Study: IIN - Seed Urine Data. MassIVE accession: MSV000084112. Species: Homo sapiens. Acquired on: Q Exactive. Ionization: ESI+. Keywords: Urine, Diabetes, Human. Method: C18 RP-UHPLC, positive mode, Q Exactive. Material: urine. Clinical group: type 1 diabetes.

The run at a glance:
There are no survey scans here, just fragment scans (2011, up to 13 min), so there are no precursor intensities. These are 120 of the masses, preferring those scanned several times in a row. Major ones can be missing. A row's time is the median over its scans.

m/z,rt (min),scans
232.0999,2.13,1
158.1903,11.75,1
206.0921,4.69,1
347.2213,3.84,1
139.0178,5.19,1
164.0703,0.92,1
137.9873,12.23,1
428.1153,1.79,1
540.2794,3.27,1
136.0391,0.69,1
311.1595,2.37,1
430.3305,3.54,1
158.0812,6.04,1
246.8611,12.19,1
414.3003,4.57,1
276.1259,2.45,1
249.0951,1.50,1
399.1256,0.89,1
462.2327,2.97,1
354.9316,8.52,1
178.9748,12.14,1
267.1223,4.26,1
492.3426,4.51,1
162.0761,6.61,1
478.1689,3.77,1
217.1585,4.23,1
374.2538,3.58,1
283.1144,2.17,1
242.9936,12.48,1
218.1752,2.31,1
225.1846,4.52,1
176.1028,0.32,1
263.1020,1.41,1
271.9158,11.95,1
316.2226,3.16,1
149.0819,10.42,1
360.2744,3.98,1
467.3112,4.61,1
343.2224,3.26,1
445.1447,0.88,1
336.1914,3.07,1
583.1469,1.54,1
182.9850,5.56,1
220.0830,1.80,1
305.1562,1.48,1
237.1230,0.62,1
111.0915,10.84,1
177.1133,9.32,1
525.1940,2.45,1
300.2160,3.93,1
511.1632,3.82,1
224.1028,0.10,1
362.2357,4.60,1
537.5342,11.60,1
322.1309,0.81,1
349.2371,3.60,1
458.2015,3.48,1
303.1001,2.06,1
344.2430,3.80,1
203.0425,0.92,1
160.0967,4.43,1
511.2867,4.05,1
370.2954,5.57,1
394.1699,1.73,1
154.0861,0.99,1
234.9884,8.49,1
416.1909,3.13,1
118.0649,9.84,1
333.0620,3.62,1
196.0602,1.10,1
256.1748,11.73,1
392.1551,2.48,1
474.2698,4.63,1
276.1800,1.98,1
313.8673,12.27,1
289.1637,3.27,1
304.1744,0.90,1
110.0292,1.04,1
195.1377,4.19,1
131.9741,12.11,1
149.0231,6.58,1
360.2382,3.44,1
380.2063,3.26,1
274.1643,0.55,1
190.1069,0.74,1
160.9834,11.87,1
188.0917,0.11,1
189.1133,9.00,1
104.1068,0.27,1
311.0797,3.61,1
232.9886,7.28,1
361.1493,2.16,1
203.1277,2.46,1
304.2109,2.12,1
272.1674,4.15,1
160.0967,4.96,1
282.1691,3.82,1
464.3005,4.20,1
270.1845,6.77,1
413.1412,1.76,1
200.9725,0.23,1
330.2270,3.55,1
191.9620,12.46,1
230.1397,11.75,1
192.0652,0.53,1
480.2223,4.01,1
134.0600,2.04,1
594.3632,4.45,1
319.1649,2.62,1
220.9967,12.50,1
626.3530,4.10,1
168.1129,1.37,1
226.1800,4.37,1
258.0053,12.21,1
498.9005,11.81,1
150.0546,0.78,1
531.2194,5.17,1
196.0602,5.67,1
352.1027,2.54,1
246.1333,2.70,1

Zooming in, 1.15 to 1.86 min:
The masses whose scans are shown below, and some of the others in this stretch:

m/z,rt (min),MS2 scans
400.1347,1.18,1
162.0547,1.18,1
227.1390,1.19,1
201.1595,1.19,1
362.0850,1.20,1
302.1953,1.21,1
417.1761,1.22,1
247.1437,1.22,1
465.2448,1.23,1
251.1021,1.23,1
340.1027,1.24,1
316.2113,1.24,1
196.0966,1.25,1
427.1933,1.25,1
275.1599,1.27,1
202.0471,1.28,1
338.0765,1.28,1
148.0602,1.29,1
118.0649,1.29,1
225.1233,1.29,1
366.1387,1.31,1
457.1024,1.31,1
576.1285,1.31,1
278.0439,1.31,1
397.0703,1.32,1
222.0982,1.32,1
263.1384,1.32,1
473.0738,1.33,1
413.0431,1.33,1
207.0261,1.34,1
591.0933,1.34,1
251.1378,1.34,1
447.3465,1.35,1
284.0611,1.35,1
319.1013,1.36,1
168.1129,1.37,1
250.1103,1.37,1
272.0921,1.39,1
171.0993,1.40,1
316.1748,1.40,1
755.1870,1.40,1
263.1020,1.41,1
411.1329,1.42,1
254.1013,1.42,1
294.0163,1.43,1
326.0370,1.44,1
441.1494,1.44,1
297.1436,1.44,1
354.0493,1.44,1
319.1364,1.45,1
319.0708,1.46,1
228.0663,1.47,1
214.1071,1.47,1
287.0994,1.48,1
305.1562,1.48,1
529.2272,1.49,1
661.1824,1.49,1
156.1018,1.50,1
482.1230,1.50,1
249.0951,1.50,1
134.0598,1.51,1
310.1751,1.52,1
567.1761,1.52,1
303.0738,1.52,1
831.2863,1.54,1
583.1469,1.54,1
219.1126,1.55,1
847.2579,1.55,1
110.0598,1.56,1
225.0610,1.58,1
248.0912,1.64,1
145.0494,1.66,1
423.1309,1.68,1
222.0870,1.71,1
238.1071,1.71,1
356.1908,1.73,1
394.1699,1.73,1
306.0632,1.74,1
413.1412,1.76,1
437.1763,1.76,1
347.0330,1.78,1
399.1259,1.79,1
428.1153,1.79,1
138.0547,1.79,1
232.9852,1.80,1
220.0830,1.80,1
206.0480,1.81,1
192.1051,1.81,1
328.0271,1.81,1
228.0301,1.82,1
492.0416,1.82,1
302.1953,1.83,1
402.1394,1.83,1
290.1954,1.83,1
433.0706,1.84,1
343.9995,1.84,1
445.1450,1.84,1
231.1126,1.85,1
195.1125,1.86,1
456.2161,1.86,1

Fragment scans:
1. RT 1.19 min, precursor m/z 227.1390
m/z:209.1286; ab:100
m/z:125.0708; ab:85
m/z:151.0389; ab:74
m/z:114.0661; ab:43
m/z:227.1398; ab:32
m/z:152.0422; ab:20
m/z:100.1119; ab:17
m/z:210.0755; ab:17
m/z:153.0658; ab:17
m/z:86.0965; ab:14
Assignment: Likely formula C11H18N2O3 ([M+H]+, ion C11H19N2O3+). Confidence 0.92.
Assigned peaks: m/z 227.1398 C11H19N2O3+ (precursor) | m/z 209.1286 C11H17N2O2+ (loss of H2O) | m/z 153.0658 C7H9N2O2+ (loss of C4H10O) | m/z 125.0708 C6H9N2O+ | m/z 100.1119 C6H14N+ | m/z 86.0965 C5H12N+
Chance of each structure for C11H18N2O3 [M+H]+: cyclo(2-Hydroxy-Pro-Leu), CC(C)CC1NC(=O)C2(O)CCCN2C1=O: 0.07 | Cyclo-(L-Pro-4-OH-Leu), CC(C)(O)CC1NC(=O)C2CCCN2C1=O: 0.06 | not listed: 0.87

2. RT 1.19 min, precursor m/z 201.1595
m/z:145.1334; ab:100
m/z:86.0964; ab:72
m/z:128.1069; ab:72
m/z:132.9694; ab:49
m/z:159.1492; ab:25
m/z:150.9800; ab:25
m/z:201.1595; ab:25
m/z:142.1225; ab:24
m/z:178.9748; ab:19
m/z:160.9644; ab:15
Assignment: Likely formula C10H20N2O2 ([M+H]+, ion C10H21N2O2+). Confidence 0.92.
Assigned peaks: m/z 201.1595 C10H21N2O2+ (precursor) | m/z 159.1492 C8H19N2O+ (loss of C2H2O) | m/z 145.1334 C7H17N2O+ (loss of C3H4O) | m/z 142.1225 C8H16NO+ (loss of C2H5NO) | m/z 128.1069 C7H14NO+ (loss of C3H7NO) | m/z 86.0964 C5H12N+

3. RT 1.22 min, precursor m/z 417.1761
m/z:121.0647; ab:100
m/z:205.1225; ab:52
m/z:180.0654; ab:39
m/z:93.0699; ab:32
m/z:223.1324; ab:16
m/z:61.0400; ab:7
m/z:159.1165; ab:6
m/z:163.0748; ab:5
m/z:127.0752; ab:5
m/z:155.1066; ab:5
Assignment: Tentative composition C19H29O10+. Confidence 0.81.
Assigned peaks: m/z 223.1324 C13H19O3+ | m/z 205.1225 C13H17O2+ | m/z 163.0748 C10H11O2+ | m/z 159.1165 C12H15+ | m/z 155.1066 C9H15O2+ | m/z 127.0752 C7H11O2+ | m/z 121.0647 C8H9O+ | m/z 93.0699 C7H9+

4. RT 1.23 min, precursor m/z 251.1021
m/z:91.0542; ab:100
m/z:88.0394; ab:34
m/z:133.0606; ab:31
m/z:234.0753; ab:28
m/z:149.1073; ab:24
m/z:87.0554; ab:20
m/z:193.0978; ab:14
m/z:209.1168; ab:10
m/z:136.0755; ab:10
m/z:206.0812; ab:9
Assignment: Likely formula C12H14N2O4 ([M+H]+, ion C12H15N2O4+). Confidence 0.95.
Assigned peaks: m/z 234.0753 C12H12NO4+ (loss of NH3) | m/z 206.0812 C11H12NO3+ (loss of CH3NO) | m/z 193.0978 C10H13N2O2+ (loss of C2H2O2) | m/z 149.1073 C9H13N2+ | m/z 136.0755 C8H10NO+ | m/z 133.0606 C4H9N2O3+ | m/z 91.0542 C7H7+ | m/z 88.0394 C3H6NO2+ | m/z 87.0554 C3H7N2O+
Chance of each structure for C12H14N2O4 [M+H]+: 4-amino-4-oxo-2-[(2-phenylacetyl)amino]butanoic acid, NC(=O)CC(NC(=O)Cc1ccccc1)C(=O)O: 0.47 | 2-amino-4-oxo-4-[(2-phenylacetyl)amino]butanoic acid, NC(CC(=O)NC(=O)Cc1ccccc1)C(=O)O: 0.04 | not listed: 0.49

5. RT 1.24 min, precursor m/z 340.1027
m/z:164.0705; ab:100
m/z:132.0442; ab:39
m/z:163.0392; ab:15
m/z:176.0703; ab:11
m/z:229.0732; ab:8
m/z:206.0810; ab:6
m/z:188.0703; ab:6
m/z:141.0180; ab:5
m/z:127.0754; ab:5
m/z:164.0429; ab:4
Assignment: Likely formula C15H17NO8 ([M+H]+, ion C15H18NO8+). Confidence 1.00.
Assigned peaks: m/z 206.0810 C11H12NO3+ | m/z 188.0703 C11H10NO2+ | m/z 176.0703 C10H10NO2+ | m/z 164.0705 C9H10NO2+ | m/z 163.0392 C9H7O3+ | m/z 141.0180 C6H5O4+ | m/z 132.0442 C8H6NO+ | m/z 127.0754 C7H11O2+

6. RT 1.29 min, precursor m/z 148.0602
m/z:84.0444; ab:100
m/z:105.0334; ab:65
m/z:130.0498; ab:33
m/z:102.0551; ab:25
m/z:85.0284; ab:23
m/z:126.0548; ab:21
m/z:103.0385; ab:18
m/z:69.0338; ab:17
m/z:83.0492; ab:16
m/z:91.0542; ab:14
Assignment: Likely formula C5H9NO4 ([M+H]+, ion C5H10NO4+). A better scan would help confirm this. Confidence 0.73.
Assigned peaks: m/z 130.0498 C5H8NO3+ (loss of H2O) | m/z 103.0385 C4H7O3+ (loss of CH3NO) | m/z 102.0551 C4H8NO2+ (loss of CH2O2) | m/z 85.0284 C4H5O2+ (loss of CH5NO2) | m/z 84.0444 C4H6NO+ (loss of CH2O2 + H2O) | m/z 69.0338 C4H5O+ (loss of CH5NO3)
Chance of each structure for C5H9NO4 [M+H]+: glutamic acid, NC(CCC(=O)O)C(=O)O: 0.23 | 4-Hydroxyglutamate semialdehyde, NC(CC(O)C=O)C(=O)O: 0.11 | not listed: 0.66

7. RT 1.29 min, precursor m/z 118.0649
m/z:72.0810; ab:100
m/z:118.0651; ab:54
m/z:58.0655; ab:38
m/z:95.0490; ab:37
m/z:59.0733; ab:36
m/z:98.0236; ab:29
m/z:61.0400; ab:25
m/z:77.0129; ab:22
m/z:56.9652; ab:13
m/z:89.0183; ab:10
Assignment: Tentative composition C8H8N+.

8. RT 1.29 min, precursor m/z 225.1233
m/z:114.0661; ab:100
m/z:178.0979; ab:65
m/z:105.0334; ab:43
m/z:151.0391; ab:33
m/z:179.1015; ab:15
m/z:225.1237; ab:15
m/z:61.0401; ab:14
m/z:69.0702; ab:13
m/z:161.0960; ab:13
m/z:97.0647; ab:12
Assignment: Tentative composition C11H17N2O3+.

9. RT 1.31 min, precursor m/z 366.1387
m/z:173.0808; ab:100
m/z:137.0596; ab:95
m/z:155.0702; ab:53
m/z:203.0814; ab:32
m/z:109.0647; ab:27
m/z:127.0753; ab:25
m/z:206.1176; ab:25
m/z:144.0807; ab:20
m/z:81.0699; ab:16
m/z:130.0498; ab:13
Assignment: Tentative composition C14H24NO10+. Confidence 0.77.
Assigned peaks: m/z 206.1176 C12H16NO2+ | m/z 173.0808 C8H13O4+ | m/z 155.0702 C8H11O3+ | m/z 137.0596 C8H9O2+ | m/z 127.0753 C7H11O2+ | m/z 109.0647 C7H9O+ | m/z 81.0699 C6H9+

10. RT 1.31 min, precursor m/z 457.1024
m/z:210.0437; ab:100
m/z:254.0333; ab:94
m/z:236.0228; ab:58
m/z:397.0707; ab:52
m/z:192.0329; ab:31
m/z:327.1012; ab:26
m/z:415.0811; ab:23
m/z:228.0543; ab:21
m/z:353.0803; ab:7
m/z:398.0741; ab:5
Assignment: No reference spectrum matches. Tentative formulas, best first: C17H21N4O9S+ 0.19.

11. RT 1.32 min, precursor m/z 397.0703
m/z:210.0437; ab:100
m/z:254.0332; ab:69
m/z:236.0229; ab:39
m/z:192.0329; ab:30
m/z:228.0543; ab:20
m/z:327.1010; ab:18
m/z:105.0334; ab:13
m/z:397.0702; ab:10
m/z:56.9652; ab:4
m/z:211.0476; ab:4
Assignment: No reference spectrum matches. Tentative formulas, best first: C16H17N2O8S+ 0.39.

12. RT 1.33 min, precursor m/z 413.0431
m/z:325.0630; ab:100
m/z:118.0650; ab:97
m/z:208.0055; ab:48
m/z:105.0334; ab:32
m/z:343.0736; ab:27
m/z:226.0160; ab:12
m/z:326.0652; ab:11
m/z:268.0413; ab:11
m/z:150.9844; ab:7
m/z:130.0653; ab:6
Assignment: Reads as iron adduct ion (FeC18H17N2O6+). Confidence 0.65.

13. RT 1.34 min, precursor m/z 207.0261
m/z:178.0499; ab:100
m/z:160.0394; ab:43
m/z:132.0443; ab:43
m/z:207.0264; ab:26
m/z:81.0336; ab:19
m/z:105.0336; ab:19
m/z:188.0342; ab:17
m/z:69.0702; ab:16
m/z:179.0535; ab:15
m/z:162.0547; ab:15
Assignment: Tentative composition C8H8NaO5+. Another ion of the same compound would help confirm this. Some main peaks are unassigned, so the spectrum may be mixed.

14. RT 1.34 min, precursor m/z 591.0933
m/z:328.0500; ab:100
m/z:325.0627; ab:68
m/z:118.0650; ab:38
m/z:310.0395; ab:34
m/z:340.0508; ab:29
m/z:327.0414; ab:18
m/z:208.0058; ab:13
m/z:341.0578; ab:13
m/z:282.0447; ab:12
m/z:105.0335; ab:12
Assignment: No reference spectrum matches. Tentative formulas, best first: C21H23N2O18+ 0.20. Low-mass fragments fit 118.0650 C8H8N+.

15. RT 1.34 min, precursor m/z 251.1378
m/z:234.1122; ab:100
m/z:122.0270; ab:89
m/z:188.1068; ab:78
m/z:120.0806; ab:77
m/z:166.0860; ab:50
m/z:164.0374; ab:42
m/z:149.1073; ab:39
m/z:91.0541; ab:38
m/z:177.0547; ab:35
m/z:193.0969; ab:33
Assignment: Tentative composition C13H19N2O3+. A better scan would help confirm this. Confidence 0.73.
Assigned peaks: m/z 234.1122 C13H16NO3+ (loss of NH3) | m/z 193.0969 C10H13N2O2+ (loss of C3H6O) | m/z 188.1068 C12H14NO+ (loss of CH5NO2) | m/z 177.0547 C10H9O3+ (loss of C3H10N2) | m/z 166.0860 C9H12NO2+ (loss of C4H7NO) | m/z 149.1073 C9H13N2+ | m/z 120.0806 C8H10N+ | m/z 91.0541 C7H7+
Chance of each structure for C13H18N2O3 [M+H]+: 2-(4-aminobutanoylamino)-3-phenylpropanoic acid, NCCCC(=O)NC(Cc1ccccc1)C(=O)O (in silico): 0.13 | not listed: 0.87

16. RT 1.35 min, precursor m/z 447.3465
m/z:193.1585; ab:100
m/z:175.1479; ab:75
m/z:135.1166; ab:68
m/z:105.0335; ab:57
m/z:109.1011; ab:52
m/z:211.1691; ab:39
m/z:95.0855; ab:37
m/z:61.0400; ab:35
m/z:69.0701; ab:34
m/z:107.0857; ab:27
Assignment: Tentative composition C28H47O4+. A better scan would help confirm this. Confidence 0.77.
Assigned peaks: m/z 211.1691 C13H23O2+ | m/z 193.1585 C13H21O+ | m/z 175.1479 C13H19+ | m/z 135.1166 C10H15+ | m/z 109.1011 C8H13+ | m/z 107.0857 C8H11+ | m/z 105.0335 C7H5O+ | m/z 95.0855 C7H11+ | m/z 69.0701 C5H9+

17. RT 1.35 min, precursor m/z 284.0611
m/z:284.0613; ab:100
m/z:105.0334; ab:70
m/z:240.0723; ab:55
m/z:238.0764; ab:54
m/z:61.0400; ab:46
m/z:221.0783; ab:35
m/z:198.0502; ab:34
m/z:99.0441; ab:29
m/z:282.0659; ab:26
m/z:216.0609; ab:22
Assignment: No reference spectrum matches. No formula scored well. Precursor loses CO2 to 240.0723.

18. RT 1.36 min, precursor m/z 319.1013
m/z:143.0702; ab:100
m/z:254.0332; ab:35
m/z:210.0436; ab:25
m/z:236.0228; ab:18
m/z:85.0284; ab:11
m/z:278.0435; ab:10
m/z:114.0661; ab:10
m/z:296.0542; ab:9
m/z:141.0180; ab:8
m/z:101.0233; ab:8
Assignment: Tentative composition C13H19O9+. Confidence 0.59.
Assigned peaks: m/z 143.0702 C7H11O3+ | m/z 141.0180 C6H5O4+ | m/z 101.0233 C4H5O3+ | m/z 85.0284 C4H5O2+

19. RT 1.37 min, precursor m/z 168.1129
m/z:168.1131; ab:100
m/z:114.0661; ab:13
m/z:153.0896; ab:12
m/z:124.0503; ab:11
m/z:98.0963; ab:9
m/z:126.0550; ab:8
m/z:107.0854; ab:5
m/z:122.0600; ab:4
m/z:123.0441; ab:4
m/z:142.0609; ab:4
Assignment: Likely formula C8H13N3O ([M+H]+, ion C8H14N3O+). Confidence 0.86.
Assigned peaks: m/z 168.1131 C8H14N3O+ (precursor) | m/z 153.0896 C7H11N3O+• | m/z 124.0503 C5H6N3O+ (loss of C3H8) | m/z 122.0600 C7H8NO+ (loss of CH6N2) | m/z 114.0661 C4H8N3O+ (loss of C4H6) | m/z 98.0963 C6H12N+ (loss of C2H2N2O)

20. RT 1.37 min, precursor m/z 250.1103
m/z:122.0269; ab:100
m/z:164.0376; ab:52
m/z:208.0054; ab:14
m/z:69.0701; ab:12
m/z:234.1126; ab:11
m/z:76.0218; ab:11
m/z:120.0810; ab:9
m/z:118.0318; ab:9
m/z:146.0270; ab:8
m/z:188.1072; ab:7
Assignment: Likely formula C10H19NO4S ([M+H]+, ion C10H20NO4S+). Confidence 0.72.
Assigned peaks: m/z 164.0376 C5H10NO3S+ (loss of C5H10O) | m/z 146.0270 C5H8NO2S+ | m/z 122.0269 C3H8NO2S+ | m/z 120.0810 C8H10N+ | m/z 118.0318 C4H8NOS+ | m/z 76.0218 C2H6NS+ | m/z 69.0701 C5H9+
Chance of each structure for C10H19NO4S [M+H]+: N-acetylfelinine*, CC(=O)NC(CSC(C)(C)CCO)C(=O)O: 0.18 | not listed: 0.82

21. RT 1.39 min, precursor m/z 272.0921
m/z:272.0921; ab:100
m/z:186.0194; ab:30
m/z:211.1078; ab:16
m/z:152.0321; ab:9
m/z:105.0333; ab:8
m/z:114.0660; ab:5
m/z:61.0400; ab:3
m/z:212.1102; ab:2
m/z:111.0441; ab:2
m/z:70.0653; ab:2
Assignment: Elutes with scan 20, and together they fit one molecule, C10H19NO4S, as [M+H]+ there and [M+Na]+ here. The ion is then C10H19NNaO4S+.
Assigned peaks: m/z 272.0921 C10H19NNaO4S+ (precursor) | m/z 186.0194 C5H9NNaO3S+ (loss of C5H10O) | m/z 152.0321 C5H7NNaO3+ | m/z 111.0441 C6H7O2+ | m/z 105.0333 C7H5O+ | m/z 70.0653 C4H8N+
Chance of each structure for C10H19NO4S [M+Na]+: N-acetylfelinine*, CC(=O)NC(CSC(C)(C)CCO)C(=O)O: 0.38 | not listed: 0.62

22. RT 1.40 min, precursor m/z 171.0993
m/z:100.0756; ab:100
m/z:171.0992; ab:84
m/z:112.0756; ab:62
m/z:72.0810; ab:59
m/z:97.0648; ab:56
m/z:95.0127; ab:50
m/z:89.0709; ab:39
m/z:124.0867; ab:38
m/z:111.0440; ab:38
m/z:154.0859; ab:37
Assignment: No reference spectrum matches. No formula scored well. Low-mass fragments fit 124.0867 C6H10N3+, 112.0756 C6H10NO+, 111.0440 C6H7O2+, 100.0756 C5H10NO+, 97.0648 C6H9O+.

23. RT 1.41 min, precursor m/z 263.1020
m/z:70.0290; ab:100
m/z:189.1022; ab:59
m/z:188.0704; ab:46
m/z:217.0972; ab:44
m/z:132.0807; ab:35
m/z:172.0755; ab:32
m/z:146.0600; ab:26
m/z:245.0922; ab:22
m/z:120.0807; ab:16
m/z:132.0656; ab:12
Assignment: Likely formula C13H14N2O4 ([M+H]+, ion C13H15N2O4+). A better scan would help confirm this. Confidence 0.83.
Assigned peaks: m/z 245.0922 C13H13N2O3+ (loss of H2O) | m/z 217.0972 C12H13N2O2+ (loss of CH2O2) | m/z 189.1022 C11H13N2O+ (loss of C2H2O3) | m/z 188.0704 C11H10NO2+ (loss of C2H5NO2) | m/z 172.0755 C11H10NO+ (loss of C2H5NO3) | m/z 146.0600 C9H8NO+ | m/z 132.0807 C9H10N+ | m/z 132.0656 C5H10NO3+ | m/z 120.0807 C8H10N+ | m/z 70.0290 C3H4NO+
Chance of each structure for C13H14N2O4 [M+H]+: O=C(O)CC1NC(=O)C(Cc2ccccc2)NC1=O: 0.19 | 2-(3-amino-2,5-dioxopyrrolidin-1-yl)-3-phenylpropanoic acid, NC1CC(=O)N(C(Cc2ccccc2)C(=O)O)C1=O: 0.04 | 6-amino-3-benzyl-1,4-oxazocane-2,5,8-trione, NC1CC(=O)OC(=O)C(Cc2ccccc2)NC1=O: 0.03 | 5-benzyl-1-methyl-3,6-dioxopiperazine-2-carboxylic acid, CN1C(=O)C(Cc2ccccc2)NC(=O)C1C(=O)O: 0.03 | not listed: 0.71

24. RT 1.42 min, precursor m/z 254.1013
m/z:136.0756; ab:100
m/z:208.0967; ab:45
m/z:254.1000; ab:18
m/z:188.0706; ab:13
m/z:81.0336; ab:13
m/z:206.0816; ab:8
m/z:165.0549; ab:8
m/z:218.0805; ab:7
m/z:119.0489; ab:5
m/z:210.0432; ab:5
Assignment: Likely N-Lactoyl-tyrosine (N-Lac-Tyr), CC(O)C(=O)NC(Cc1ccc(O)cc1)C(=O)O (C12H15NO5, [M+H]+). Confidence 0.84.
Assigned peaks: m/z 254.1000 C12H16NO5+ (precursor) | m/z 218.0805 C12H12NO3+ (loss of 2 H2O) | m/z 208.0967 C11H14NO3+ (loss of CH2O2) | m/z 206.0816 C11H12NO3+ (loss of CH4O2) | m/z 188.0706 C11H10NO2+ | m/z 165.0549 C9H9O3+ (loss of C3H7NO2) | m/z 136.0756 C8H10NO+ tyrosine immonium | m/z 119.0489 C8H7O+ | m/z 81.0336 C5H5O+
Chance of each structure for C12H15NO5 [M+H]+: N-Lactoyl-tyrosine (N-Lac-Tyr), CC(O)C(=O)NC(Cc1ccc(O)cc1)C(=O)O: 0.84 | not listed: 0.16

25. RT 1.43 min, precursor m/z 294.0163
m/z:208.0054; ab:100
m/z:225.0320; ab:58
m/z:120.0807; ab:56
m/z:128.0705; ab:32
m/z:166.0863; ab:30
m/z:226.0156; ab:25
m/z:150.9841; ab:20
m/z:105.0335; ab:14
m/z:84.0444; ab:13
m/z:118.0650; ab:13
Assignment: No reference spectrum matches. No formula scored well. Low-mass fragments fit 118.0650 C8H8N+, 84.0444 C4H6NO+.

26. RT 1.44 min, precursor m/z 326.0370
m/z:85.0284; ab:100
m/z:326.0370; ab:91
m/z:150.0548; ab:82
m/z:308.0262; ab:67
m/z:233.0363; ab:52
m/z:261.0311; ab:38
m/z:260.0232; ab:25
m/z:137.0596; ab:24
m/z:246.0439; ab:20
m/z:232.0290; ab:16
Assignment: Likely Urothion, CSc1c(C(O)CO)sc2nc3nc(N)[nH]c(=O)c3nc12 (C11H11N5O3S2, [M+H]+). Confidence 0.75.
Assigned peaks: m/z 326.0370 C11H12N5O3S2+ (precursor) | m/z 308.0262 C11H10N5O2S2+ (loss of H2O) | m/z 261.0311 C10H7N5O2S+• | m/z 260.0232 C10H6N5O2S+ | m/z 246.0439 C10H8N5OS+ (loss of CH4O2S) | m/z 233.0363 C9H7N5OS+• | m/z 232.0290 C9H6N5OS+ (loss of C2H6O2S) | m/z 150.0548 C8H8NO2+ | m/z 137.0596 C8H9O2+ | m/z 85.0284 C4H5O2+
Chance of each structure for C11H11N5O3S2 [M+H]+: Urothion, CSc1c(C(O)CO)sc2nc3nc(N)[nH]c(=O)c3nc12: 0.75 | not listed: 0.25

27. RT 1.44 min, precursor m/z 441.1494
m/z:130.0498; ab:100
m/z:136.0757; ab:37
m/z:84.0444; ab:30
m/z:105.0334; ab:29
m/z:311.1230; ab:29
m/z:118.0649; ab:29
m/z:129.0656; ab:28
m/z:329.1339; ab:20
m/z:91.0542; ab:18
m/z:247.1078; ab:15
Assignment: Likely formula C19H24N2O10 ([M+H]+, ion C19H25N2O10+). Confidence 0.79.
Assigned peaks: m/z 329.1339 C14H21N2O7+ | m/z 311.1230 C14H19N2O6+ | m/z 247.1078 C13H15N2O3+ | m/z 136.0757 C8H10NO+ | m/z 130.0498 C5H8NO3+ | m/z 129.0656 C5H9N2O2+ | m/z 118.0649 C8H8N+ | m/z 105.0334 C7H5O+ | m/z 91.0542 C7H7+ | m/z 84.0444 C4H6NO+

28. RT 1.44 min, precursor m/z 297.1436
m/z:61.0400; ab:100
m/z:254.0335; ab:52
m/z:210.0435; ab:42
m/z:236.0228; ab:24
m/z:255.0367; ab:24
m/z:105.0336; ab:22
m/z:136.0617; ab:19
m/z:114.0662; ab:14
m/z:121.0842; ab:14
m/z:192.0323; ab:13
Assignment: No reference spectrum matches. No formula scored well. Low-mass fragments fit 136.0617 C5H6N5+, 114.0662 C4H8N3O+. Commonly read as 136.0617 (protonated adenine), though other structures fit.

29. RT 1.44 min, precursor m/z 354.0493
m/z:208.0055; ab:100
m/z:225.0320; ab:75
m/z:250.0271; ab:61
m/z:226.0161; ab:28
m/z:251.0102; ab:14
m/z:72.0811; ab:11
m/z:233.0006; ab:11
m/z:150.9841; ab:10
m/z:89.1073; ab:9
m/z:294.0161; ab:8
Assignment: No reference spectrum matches. Tentative formulas, best first: C12H12N5O6S+ 0.18. Low-mass fragments fit 89.1073 C4H13N2+, 72.0811 C4H10N+.

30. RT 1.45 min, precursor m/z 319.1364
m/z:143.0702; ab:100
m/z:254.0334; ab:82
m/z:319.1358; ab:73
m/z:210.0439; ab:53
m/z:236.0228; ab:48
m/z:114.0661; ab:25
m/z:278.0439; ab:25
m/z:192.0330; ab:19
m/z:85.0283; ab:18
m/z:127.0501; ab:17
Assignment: Reads as calcium adduct ion (CaC12H27N2O3S+). Confidence 0.51.

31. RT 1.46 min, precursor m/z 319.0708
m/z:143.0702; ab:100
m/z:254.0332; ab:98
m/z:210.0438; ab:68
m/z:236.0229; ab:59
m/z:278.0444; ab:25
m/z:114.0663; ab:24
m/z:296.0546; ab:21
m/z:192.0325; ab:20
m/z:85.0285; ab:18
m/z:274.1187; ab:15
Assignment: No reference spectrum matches. No formula scored well. Low-mass fragments fit 143.0702 C7H11O3+, 85.0285 C4H5O2+.

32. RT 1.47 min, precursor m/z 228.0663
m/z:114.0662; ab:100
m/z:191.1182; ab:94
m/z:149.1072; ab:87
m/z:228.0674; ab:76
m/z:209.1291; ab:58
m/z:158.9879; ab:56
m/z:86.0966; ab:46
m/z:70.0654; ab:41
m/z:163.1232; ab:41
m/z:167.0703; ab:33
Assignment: Tentative composition C8H15NNaO3S+. Another ion of the same compound would help confirm this.

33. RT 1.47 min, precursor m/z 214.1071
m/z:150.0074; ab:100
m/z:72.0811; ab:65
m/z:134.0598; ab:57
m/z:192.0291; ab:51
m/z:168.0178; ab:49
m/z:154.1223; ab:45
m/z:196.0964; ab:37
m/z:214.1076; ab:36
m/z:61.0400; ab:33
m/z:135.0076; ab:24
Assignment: Likely formula C10H15NO4 ([M+H]+, ion C10H16NO4+). Confidence 0.75.
Assigned peaks: m/z 214.1076 C10H16NO4+ (precursor) | m/z 196.0964 C10H14NO3+ (loss of H2O) | m/z 134.0598 C8H8NO+ | m/z 72.0811 C4H10N+

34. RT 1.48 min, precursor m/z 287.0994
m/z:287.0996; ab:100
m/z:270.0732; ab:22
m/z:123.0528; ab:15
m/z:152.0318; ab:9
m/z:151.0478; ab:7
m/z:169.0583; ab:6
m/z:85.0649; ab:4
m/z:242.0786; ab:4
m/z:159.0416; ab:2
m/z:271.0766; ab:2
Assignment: Putatively Phenylacetylglutamine (C13H16N2O4, [M+Na]+): NC(=O)CCC(NC(=O)Cc1ccccc1)C(=O)O.
Assigned peaks: m/z 287.0996 C13H16N2NaO4+ (precursor) | m/z 270.0732 C13H13NNaO4+ (loss of NH3) | m/z 169.0583 C5H10N2NaO3+ | m/z 152.0318 C5H7NNaO3+ | m/z 151.0478 C5H8N2NaO2+ | m/z 123.0528 C4H8N2NaO+

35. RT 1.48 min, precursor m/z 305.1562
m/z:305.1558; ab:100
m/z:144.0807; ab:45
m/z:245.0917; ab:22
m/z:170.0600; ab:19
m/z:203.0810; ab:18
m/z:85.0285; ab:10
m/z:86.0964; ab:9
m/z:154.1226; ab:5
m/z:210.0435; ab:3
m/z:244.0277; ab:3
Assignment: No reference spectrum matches. No formula scored well. Low-mass fragments fit 86.0964 C5H12N+, 85.0285 C4H5O2+. Commonly read as 86.0964 (leucine or isoleucine immonium), though other structures fit.

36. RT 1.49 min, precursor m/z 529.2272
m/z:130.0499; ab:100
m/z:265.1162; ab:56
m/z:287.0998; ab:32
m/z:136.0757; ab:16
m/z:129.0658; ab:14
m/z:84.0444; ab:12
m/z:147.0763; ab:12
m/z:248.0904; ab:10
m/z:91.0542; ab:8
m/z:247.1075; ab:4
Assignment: Elutes with scan 34, and the two masses fit one molecule, C13H16N2O4, as [M+Na]+ there and [2M+H]+ here. The ion is then C26H33N4O8+.
Assigned peaks: m/z 247.1075 C13H15N2O3+ | m/z 147.0763 C5H11N2O3+ | m/z 136.0757 C8H10NO+ | m/z 130.0499 C5H8NO3+ | m/z 129.0658 C5H9N2O2+ | m/z 91.0542 C7H7+ | m/z 84.0444 C4H6NO+

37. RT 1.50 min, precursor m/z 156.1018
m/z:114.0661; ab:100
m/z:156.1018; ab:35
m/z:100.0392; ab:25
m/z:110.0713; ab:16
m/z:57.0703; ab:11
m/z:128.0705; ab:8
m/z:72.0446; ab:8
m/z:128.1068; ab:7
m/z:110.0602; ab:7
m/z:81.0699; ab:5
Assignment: Composition C8H14NO2+; not identified further.

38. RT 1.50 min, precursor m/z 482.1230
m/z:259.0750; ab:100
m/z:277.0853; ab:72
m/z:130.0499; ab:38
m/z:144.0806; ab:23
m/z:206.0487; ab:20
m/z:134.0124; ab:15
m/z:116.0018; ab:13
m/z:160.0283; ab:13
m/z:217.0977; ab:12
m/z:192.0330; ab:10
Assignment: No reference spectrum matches. No formula scored well. Low-mass fragments fit 144.0806 C10H10N+, 130.0499 C5H8NO3+.

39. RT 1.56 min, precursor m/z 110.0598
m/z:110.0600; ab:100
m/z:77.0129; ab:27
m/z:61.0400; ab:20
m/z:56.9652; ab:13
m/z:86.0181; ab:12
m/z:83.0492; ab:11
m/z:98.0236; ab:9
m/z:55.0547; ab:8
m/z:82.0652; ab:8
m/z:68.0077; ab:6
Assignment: Tentative composition C6H8NO+.

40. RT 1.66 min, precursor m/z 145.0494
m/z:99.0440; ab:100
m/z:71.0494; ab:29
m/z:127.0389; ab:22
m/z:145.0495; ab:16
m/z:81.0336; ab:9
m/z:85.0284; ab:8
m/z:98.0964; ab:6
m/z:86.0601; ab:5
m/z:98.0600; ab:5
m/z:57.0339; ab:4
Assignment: Composition C6H9O4+; not identified further. Confidence 1.00.
Assigned peaks: m/z 145.0495 C6H9O4+ (precursor) | m/z 127.0389 C6H7O3+ (loss of H2O) | m/z 99.0440 C5H7O2+ (loss of CH2O2) | m/z 85.0284 C4H5O2+ (loss of C2H4O2) | m/z 81.0336 C5H5O+ (loss of CH2O2 + H2O) | m/z 71.0494 C4H7O+ (loss of C2H2O3)

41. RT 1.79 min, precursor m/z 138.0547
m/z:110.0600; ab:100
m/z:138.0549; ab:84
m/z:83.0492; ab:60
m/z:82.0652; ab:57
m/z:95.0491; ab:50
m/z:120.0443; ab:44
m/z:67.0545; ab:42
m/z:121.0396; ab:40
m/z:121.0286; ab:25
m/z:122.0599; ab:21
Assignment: Composition C7H8NO2+; not identified further. Confidence 0.98.
Assigned peaks: m/z 138.0549 C7H8NO2+ (precursor) | m/z 121.0286 C7H5O2+ (loss of NH3) | m/z 120.0443 C7H6NO+ (loss of H2O) | m/z 110.0600 C6H8NO+ (loss of CO) | m/z 95.0491 C6H7O+ (loss of HNCO) | m/z 83.0492 C5H7O+ (loss of C2HNO) | m/z 82.0652 C5H8N+ (loss of C2O2) | m/z 67.0545 C5H7+ (loss of C2HNO2)

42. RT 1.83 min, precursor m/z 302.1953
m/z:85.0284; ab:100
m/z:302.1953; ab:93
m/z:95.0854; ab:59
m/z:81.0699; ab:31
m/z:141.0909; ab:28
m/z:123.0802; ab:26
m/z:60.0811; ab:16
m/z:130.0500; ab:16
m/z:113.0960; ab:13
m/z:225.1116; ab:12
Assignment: acylcarnitine; CAR 8:1;O; C15H27NO5; [M+H]+.
Assigned peaks: m/z 302.1953 C15H28NO5+ (precursor) | m/z 225.1116 C12H17O4+ | m/z 141.0909 C8H13O2+ | m/z 130.0500 C5H8NO3+ | m/z 123.0802 C8H11O+ | m/z 113.0960 C7H13O+ | m/z 95.0854 C7H11+ | m/z 85.0284 C4H5O2+ | m/z 81.0699 C6H9+ | m/z 60.0811 C3H10N+

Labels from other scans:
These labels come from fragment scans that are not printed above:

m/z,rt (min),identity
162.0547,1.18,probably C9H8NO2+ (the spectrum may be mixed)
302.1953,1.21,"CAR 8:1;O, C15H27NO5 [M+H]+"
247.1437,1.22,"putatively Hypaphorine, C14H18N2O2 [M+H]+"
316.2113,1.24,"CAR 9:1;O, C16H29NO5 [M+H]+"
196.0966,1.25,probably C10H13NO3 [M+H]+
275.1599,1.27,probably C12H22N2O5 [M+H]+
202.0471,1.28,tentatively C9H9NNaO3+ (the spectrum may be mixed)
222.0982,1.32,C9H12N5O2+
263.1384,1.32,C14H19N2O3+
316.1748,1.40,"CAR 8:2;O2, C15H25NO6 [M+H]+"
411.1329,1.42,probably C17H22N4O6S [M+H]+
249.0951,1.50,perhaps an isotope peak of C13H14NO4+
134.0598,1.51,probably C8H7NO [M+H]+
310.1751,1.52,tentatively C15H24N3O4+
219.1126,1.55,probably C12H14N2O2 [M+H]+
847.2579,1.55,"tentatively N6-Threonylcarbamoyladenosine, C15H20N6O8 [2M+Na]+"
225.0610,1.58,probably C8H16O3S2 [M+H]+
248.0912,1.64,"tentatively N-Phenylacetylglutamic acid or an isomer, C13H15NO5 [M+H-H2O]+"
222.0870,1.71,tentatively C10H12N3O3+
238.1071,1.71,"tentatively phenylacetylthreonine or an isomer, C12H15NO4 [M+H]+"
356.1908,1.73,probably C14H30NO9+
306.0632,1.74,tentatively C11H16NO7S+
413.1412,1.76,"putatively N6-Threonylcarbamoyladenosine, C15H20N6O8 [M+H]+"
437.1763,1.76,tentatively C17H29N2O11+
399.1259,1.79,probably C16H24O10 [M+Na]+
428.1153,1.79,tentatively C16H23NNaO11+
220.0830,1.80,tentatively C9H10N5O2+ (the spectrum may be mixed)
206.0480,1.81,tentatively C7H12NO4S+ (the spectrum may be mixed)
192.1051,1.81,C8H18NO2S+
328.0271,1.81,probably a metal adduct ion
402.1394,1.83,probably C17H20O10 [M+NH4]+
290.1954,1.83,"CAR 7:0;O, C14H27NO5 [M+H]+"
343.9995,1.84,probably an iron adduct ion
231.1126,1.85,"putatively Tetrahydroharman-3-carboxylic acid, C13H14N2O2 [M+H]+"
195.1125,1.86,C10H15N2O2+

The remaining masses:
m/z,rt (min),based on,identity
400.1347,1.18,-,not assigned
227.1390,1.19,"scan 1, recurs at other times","probably C11H18N2O3 [M+H]+ (perhaps background, or a peak's tail)"
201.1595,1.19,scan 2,probably C10H20N2O2 [M+H]+
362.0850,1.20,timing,probably [M+Na]+ of the molecule that gives 340.1027 (C15H17NO8)
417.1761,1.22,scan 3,tentatively C19H29O10+
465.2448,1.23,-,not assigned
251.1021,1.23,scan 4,probably C12H14N2O4 [M+H]+
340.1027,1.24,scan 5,probably C15H17NO8 [M+H]+
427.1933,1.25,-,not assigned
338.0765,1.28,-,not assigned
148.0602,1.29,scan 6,probably C5H9NO4 [M+H]+
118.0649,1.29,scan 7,tentatively C8H8N+
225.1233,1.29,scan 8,tentatively C11H17N2O3+
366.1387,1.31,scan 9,tentatively C14H24NO10+
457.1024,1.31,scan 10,not assigned
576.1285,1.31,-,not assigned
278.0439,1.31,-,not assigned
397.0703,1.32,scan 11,not assigned
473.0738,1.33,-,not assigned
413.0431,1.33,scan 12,probably an iron adduct ion
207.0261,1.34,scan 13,tentatively C8H8NaO5+ (the spectrum may be mixed)
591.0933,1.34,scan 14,not assigned
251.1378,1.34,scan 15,tentatively C13H19N2O3+
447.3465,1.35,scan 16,tentatively C28H47O4+
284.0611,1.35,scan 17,not assigned
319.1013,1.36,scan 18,tentatively C13H19O9+
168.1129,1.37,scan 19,probably C8H13N3O [M+H]+
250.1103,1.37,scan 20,probably C10H19NO4S [M+H]+
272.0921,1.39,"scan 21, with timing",probably [M+Na]+ of the molecule that gives 250.1103 (C10H19NO4S)
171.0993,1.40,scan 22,not assigned
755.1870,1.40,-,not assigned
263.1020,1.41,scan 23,probably C13H14N2O4 [M+H]+
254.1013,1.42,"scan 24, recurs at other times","likely N-Lactoyl-tyrosine (N-Lac-Tyr), C12H15NO5 [M+H]+ (perhaps background, or a peak's tail)"
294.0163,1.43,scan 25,not assigned
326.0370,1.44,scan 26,"likely Urothion, C11H11N5O3S2 [M+H]+"
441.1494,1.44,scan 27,probably C19H24N2O10 [M+H]+
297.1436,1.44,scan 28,not assigned
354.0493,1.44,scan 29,not assigned
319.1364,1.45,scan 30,probably a calcium adduct ion
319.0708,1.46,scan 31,not assigned
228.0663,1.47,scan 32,tentatively C8H15NNaO3S+
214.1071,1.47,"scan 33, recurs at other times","probably C10H15NO4 [M+H]+ (perhaps background, or a peak's tail)"
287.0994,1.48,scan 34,"putatively Phenylacetylglutamine, C13H16N2O4 [M+Na]+"
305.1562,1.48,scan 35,not assigned
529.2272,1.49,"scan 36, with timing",probably [2M+H]+ of the molecule that gives 287.0994 (putatively Phenylacetylglutamine)
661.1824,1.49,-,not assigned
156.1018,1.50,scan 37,probably C8H14NO2+
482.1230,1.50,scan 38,not assigned
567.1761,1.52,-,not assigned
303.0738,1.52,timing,probably [M+K]+ of the molecule that gives 287.0994 (putatively Phenylacetylglutamine)
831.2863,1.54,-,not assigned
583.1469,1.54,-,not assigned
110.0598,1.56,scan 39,tentatively C6H8NO+
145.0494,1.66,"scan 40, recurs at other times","C6H9O4+ (perhaps background, or a peak's tail)"
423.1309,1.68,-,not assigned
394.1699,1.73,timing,probably [M+NH4]+ of the molecule that gives 399.1259 (C16H24O10)
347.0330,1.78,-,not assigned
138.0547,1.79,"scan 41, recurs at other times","C7H8NO2+ (perhaps background, or a peak's tail)"
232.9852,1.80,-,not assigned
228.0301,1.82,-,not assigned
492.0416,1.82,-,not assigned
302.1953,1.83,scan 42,"CAR 8:1;O, C15H27NO5 [M+H]+"
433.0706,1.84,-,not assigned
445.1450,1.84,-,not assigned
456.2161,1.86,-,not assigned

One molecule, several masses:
- At 1.24 min, 2 masses probably come from one molecule, C15H17NO8: 340.1027 [M+H]+ and 362.0850 [M+Na]+.
- At 1.37 min, 2 masses probably come from one molecule, C10H19NO4S: 250.1103 [M+H]+ and 272.0921 [M+Na]+.
- At 1.48 min, 3 masses probably come from one molecule, putatively Phenylacetylglutamine (C13H16N2O4): 287.0994 [M+Na]+, 303.0738 [M+K]+ and 529.2272 [2M+H]+.
- At 1.79 min, 2 masses probably come from one molecule, C16H24O10: 399.1259 [M+Na]+ and 394.1699 [M+NH4]+.